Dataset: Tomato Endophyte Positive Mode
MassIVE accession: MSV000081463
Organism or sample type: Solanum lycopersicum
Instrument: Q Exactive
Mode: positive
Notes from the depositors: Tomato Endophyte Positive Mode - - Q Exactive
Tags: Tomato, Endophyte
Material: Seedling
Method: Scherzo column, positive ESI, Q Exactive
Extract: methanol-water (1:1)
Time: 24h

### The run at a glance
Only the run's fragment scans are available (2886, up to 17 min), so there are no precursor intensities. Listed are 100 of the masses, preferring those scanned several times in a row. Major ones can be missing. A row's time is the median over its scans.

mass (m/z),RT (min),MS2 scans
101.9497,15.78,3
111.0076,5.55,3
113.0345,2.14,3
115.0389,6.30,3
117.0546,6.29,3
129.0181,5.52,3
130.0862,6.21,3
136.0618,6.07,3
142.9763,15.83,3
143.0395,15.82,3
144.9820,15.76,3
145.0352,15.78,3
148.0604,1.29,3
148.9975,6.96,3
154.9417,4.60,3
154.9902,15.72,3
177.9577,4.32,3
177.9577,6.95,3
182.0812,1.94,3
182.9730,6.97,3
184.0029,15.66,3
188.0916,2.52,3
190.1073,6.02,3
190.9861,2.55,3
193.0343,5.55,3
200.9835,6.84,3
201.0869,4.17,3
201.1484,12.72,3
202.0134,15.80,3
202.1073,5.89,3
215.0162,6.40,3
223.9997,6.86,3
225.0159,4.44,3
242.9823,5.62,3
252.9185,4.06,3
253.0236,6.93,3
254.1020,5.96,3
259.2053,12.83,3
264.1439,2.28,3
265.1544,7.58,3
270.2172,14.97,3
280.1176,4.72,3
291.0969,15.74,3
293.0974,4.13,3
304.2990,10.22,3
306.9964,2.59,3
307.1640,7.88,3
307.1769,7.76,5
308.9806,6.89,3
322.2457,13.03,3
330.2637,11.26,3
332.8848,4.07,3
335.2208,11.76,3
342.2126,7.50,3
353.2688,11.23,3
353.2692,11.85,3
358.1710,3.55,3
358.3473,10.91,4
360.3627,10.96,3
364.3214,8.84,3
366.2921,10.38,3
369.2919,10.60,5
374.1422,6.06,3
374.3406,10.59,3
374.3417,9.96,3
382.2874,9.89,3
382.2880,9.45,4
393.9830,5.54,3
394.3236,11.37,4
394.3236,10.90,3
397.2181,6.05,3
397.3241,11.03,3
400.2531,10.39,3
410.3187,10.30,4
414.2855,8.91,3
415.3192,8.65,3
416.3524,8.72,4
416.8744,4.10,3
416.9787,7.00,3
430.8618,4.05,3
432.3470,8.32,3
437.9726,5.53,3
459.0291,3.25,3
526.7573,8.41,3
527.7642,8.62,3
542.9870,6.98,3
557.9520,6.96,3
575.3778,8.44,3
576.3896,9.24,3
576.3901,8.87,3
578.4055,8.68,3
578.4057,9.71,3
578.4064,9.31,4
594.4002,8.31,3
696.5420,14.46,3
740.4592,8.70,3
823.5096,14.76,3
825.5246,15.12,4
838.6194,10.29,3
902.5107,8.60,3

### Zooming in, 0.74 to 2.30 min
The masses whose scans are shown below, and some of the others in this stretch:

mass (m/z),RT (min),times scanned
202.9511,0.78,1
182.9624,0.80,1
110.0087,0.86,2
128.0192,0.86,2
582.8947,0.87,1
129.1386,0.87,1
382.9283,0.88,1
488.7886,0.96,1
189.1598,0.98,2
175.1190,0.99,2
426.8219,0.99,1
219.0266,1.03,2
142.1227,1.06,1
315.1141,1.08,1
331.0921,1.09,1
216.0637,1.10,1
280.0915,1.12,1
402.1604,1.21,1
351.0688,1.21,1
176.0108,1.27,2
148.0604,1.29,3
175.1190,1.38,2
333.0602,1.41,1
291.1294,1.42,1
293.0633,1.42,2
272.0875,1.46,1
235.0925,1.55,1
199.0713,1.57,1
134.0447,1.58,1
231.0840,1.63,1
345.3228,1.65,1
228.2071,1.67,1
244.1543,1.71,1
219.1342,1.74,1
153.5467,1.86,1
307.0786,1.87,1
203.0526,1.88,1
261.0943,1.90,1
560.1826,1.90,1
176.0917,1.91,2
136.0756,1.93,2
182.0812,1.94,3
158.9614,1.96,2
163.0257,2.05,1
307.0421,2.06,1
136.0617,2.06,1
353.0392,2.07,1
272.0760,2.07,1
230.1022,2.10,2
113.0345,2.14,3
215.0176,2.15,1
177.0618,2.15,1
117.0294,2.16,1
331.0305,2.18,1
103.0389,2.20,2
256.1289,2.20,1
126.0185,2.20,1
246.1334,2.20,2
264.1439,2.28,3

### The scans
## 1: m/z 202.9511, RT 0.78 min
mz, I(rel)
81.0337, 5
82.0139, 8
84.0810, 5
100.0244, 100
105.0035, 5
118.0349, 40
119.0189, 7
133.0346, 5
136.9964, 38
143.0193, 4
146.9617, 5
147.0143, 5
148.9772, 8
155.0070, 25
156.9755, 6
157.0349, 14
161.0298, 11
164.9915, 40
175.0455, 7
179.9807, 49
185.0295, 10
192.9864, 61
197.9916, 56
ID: Reads as inorganic or metal-containing ion. A better scan would help confirm this. (p = 0.78)

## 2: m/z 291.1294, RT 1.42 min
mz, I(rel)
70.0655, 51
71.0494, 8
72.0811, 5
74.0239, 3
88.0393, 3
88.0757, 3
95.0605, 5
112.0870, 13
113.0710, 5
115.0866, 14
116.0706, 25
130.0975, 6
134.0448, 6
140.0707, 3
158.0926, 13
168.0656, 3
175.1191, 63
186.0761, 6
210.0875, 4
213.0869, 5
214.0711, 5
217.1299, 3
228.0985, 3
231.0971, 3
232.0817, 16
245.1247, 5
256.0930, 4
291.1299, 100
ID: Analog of 5-carbamimidamido-2-(3-carboxypropanoylamino)pentanoic acid (N=C(N)NCCCC(NC(=O)CCC(=O)O)C(=O)O); mass difference +15.9949, +O. Formula C10H18N4O6, [M+H]+. The formula is firmer than the structure.
Fragment ions: 291.1299: C10H19N4O6+ precursor | 256.0930: C10H14N3O5+ (H2O + NH3 lost) | 232.0817: C9H14NO6+ (CH5N3 lost) | 231.0971: C9H15N2O5+ (CH4N2O lost) | 228.0985: C9H14N3O4+ (CH5NO2 lost) | 214.0711: C9H12NO5+ (CH7N3O lost) | 213.0869: C9H13N2O4+ (CH6N2O2 lost) | 175.1191: C6H15N4O2+ | 158.0926: C6H12N3O2+ | 116.0706: C5H10NO2+ | 112.0870: C5H10N3+ | 95.0605: C5H7N2+ | 70.0655: C4H8N+

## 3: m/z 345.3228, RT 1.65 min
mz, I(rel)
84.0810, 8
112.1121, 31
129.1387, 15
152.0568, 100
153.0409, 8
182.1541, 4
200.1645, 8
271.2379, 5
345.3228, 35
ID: Composition C18H41N4O2+; not identified further. A better scan would help confirm this.

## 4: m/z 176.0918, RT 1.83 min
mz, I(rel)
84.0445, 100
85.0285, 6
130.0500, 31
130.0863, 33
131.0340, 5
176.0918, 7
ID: [M+H]+ of C7H13NO4, probably Poly(gamma-ethyl L-glutamate), CCOC(=O)CCC(N)C(=O)O. (p = 0.77). Class: Carboxylic acids and derivatives.
Fragment ions: 176.0918: C7H14NO4+ precursor | 131.0340: C5H7O4+ (C2H7N lost) | 130.0863: C6H12NO2+ (CH2O2 lost) | 130.0500: C5H8NO3+ (C2H6O lost) | 85.0285: C4H5O2+ (C3H9NO2 lost) | 84.0445: C4H6NO+ (C3H8O3 lost)
Structure candidates for C7H13NO4 [M+H]+, most likely first: Poly(gamma-ethyl L-glutamate), CCOC(=O)CCC(N)C(=O)O, p=0.77 | other, p=0.23

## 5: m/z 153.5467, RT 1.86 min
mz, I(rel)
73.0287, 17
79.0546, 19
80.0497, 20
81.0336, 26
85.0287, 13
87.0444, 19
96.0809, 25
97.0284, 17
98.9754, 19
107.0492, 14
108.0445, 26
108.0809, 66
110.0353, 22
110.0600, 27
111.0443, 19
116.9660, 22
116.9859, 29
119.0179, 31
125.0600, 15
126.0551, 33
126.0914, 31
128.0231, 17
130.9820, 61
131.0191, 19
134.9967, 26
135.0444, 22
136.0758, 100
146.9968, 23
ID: Formula: undetermined. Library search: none.

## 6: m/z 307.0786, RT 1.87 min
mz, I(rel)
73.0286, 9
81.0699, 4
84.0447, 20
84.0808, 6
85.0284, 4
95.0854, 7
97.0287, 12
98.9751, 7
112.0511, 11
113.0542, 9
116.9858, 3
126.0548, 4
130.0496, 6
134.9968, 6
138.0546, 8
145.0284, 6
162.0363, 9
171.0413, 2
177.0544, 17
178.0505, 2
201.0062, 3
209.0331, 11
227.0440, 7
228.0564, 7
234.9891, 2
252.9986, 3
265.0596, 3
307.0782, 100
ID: By mass alone: 130.0496 C5H8NO3+, 97.0287 C5H5O2+, 95.0854 C7H11+, 85.0284 C4H5O2+, 84.0808 C5H10N+, 84.0447 C4H6NO+, 81.0699 C6H9+, 73.0286 C3H5O2+. Commonly read as 84.0808 (lysine or pipecolate immonium), 84.0447 (glutamate or glutamine fragment), though other structures fit. Formula: undetermined. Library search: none.

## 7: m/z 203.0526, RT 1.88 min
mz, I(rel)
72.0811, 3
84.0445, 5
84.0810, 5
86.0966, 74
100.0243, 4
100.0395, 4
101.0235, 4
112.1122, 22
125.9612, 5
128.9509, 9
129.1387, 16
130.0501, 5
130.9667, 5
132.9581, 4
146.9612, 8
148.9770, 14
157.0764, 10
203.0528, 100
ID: By mass alone: 157.0764 C10H9N2+, 130.0501 C5H8NO3+, 84.0445 C4H6NO+. Formula: undetermined. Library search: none.

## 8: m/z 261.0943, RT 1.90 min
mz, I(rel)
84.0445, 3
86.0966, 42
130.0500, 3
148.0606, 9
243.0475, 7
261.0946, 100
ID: By mass alone: 130.0500 C5H8NO3+, 86.0966 C5H12N+, 84.0445 C4H6NO+. Commonly read as 86.0966 (leucine or isoleucine immonium), though other structures fit. Formula: undetermined. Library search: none.

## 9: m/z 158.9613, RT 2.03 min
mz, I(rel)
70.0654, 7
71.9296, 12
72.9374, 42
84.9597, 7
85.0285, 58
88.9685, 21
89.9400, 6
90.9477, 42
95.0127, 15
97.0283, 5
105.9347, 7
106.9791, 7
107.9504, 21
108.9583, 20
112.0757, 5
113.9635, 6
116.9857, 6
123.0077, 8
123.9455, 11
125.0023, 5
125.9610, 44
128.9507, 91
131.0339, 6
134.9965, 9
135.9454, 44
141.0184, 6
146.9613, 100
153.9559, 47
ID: Reads as salt cluster ion. (p = 0.80)

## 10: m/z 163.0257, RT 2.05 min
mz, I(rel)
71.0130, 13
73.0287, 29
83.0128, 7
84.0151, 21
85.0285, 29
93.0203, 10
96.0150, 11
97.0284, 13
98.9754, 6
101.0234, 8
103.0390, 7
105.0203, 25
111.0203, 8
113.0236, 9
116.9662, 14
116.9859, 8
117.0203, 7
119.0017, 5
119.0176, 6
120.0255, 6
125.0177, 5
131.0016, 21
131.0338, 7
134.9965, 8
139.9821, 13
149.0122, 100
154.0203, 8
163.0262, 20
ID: By mass alone: 113.0236 C5H5O3+, 103.0390 C4H7O3+, 101.0234 C4H5O3+, 97.0284 C5H5O2+, 85.0285 C4H5O2+, 83.0128 C4H3O2+, 73.0287 C3H5O2+, 71.0130 C3H3O2+. Formula: undetermined. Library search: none.

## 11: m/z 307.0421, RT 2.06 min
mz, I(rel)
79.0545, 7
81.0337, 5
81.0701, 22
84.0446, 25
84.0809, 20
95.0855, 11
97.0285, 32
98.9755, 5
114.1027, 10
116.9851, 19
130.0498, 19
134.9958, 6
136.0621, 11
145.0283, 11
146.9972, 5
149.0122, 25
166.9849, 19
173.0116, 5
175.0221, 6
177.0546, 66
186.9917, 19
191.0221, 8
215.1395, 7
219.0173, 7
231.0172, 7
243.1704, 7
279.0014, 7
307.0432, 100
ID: By mass alone: 130.0498 C5H8NO3+, 97.0285 C5H5O2+, 95.0855 C7H11+, 84.0809 C5H10N+, 84.0446 C4H6NO+, 81.0701 C6H9+, 81.0337 C5H5O+, 79.0545 C6H7+. Commonly read as 84.0809 (lysine or pipecolate immonium), 84.0446 (glutamate or glutamine fragment), though other structures fit. Formula: undetermined. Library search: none.

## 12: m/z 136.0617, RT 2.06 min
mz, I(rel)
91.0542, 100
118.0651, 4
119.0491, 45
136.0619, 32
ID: Composition C5H6N5+; not identified further. Some main peaks are unassigned, so the spectrum may be mixed.

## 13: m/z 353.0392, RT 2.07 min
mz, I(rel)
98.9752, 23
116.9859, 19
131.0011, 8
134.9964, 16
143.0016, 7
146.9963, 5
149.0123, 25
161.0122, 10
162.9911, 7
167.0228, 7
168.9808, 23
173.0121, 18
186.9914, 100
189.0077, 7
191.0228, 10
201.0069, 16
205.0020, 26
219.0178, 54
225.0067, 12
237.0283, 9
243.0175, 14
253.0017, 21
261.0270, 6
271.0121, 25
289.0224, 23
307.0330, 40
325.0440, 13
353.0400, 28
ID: Reads as metal adduct ion. (p = 0.88)

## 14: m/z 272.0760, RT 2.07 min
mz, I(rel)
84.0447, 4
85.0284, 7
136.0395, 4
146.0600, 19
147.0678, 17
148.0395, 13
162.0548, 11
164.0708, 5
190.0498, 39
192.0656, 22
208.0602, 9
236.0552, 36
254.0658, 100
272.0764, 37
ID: Ion C11H14NO7+, likely [M+H]+ of C11H13NO7; structure open. (p = 0.98). Class: Carboxylic acids and derivatives.
Fragment ions: 272.0764: C11H14NO7+ precursor | 254.0658: C11H12NO6+ (H2O lost) | 236.0552: C11H10NO5+ (2 H2O lost) | 208.0602: C10H10NO4+ (CH2O2 + H2O lost) | 192.0656: C10H10NO3+ (CH4O4 lost) | 190.0498: C10H8NO3+ | 164.0708: C9H10NO2+ | 162.0548: C9H8NO2+ | 148.0395: C8H6NO2+ | 147.0678: C9H9NO+• | 146.0600: C9H8NO+ | 136.0395: C7H6NO2+ | 85.0284: C4H5O2+ | 84.0447: C4H6NO+

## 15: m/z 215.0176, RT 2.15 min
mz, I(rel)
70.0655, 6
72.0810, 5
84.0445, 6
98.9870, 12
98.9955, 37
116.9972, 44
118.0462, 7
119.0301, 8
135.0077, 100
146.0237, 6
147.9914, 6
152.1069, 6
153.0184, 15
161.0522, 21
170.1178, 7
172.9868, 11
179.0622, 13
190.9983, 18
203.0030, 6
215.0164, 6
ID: Ion C4H8KN4O4+, likely [M+K]+ of C4H8N4O4; structure open. This ion alone may not settle the call. (p = 0.76)

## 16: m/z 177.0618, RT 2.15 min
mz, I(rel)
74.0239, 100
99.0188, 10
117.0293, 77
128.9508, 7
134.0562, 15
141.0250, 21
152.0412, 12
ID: Elutes with scan 15, and the two masses fit one molecule, C4H8N4O4, as [M+K]+ there and [M+H]+ here. The ion is then C4H9N4O4+.
Fragment ions: 134.0562: C3H8N3O3+ (HNCO lost) | 117.0293: C3H5N2O3+ (CH4N2O lost) | 99.0188: C3H3N2O2+ (CH6N2O2 lost) | 74.0239: C2H4NO2+
Structure candidates for C4H8N4O4 [M+H]+, most likely first: Allantoic acid, NC(=O)NC(NC(N)=O)C(=O)O, p=0.47 | other, p=0.53

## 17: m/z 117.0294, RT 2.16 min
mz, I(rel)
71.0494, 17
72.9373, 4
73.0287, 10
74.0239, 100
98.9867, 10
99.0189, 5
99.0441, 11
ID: Tentative composition C3H5N2O3+. (p = 0.70).
Fragment ions: 99.0189: C3H3N2O2+ (H2O lost) | 74.0239: C2H4NO2+ (HNCO lost)

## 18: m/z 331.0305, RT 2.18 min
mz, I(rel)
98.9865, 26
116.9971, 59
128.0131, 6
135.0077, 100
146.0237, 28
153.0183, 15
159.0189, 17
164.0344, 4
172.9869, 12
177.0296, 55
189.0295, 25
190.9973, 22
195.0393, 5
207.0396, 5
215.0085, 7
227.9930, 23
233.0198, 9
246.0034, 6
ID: Candidate ion formulas, none certain: C9H13N2NaO8P+, score 0.25. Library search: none.

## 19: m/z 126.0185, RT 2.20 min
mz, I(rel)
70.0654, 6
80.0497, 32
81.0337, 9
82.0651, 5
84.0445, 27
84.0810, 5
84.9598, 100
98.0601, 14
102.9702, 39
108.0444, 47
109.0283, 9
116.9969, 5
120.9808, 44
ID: Tentative composition C5H4NO3+. This ion alone may not settle the call. Some main peaks are unassigned, so the spectrum may be mixed.

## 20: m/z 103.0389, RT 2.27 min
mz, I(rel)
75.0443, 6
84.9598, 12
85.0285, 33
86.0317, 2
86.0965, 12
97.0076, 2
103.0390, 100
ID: Losses from the precursor: H2O to 85.0285, CO to 75.0443. By mass alone: 85.0285 C4H5O2+, 75.0443 C3H7O2+. Formula: undetermined. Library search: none.

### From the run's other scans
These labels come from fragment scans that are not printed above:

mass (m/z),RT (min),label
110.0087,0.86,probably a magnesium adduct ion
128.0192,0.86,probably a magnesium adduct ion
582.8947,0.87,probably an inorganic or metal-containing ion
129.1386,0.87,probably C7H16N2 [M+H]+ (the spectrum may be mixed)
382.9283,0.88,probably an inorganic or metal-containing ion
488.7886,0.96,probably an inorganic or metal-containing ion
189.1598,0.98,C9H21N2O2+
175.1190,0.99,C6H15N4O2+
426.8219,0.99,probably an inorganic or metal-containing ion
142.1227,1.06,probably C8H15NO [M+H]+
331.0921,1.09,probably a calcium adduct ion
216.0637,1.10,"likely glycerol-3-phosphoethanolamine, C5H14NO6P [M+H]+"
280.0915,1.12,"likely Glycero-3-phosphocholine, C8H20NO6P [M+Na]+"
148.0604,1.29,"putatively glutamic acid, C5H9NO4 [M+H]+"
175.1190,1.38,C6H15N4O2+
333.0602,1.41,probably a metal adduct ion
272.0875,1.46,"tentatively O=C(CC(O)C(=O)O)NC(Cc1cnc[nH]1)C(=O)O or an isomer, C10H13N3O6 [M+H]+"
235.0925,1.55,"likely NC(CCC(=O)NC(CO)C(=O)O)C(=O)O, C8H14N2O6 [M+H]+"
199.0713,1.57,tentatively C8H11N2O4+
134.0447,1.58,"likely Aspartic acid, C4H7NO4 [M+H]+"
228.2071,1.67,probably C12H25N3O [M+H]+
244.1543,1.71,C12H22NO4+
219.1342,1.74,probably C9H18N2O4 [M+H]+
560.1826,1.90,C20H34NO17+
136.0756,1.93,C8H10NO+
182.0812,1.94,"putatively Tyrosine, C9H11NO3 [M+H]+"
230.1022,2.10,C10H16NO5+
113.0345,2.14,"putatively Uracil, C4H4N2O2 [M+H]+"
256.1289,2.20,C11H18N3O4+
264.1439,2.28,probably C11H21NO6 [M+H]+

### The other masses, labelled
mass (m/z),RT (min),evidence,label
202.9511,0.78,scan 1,probably an inorganic or metal-containing ion
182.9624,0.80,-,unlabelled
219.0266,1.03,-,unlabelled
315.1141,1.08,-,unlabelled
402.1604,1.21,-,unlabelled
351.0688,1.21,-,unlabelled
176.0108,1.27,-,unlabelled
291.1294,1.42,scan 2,probably C10H18N4O6 [M+H]+
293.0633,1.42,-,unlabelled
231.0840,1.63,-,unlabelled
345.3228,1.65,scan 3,probably C18H41N4O2+
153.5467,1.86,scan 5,unlabelled
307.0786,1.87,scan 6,unlabelled
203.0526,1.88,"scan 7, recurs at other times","unlabelled (perhaps background, or a peak's tail)"
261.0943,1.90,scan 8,unlabelled
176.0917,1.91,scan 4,"likely Poly(gamma-ethyl L-glutamate), C7H13NO4 [M+H]+"
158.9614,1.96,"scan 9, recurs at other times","probably a salt cluster ion (perhaps background, or a peak's tail)"
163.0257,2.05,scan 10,unlabelled
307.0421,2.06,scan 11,unlabelled
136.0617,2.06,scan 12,probably C5H6N5+ (the spectrum may be mixed)
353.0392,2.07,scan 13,probably a metal adduct ion
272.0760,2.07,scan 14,probably C11H13NO7 [M+H]+
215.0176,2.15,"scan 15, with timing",probably [M+K]+ of the molecule that gives 177.0618 (C4H8N4O4)
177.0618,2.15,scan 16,probably C4H8N4O4 [M+H]+
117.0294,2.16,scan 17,tentatively C3H5N2O3+
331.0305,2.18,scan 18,unlabelled
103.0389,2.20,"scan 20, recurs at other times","unlabelled (perhaps background, or a peak's tail)"
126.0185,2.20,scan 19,tentatively C5H4NO3+ (the spectrum may be mixed)
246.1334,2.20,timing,probably [M+H-H2O]+ of the molecule that gives 264.1439 (C11H21NO6)

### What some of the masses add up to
- At 2.15 min, 2 masses probably come from one molecule, C4H8N4O4: 177.0618 [M+H]+ and 215.0176 [M+K]+.
- At 2.28 min, 2 masses probably come from one molecule, C11H21NO6: 264.1439 [M+H]+ and 246.1334 [M+H-H2O]+.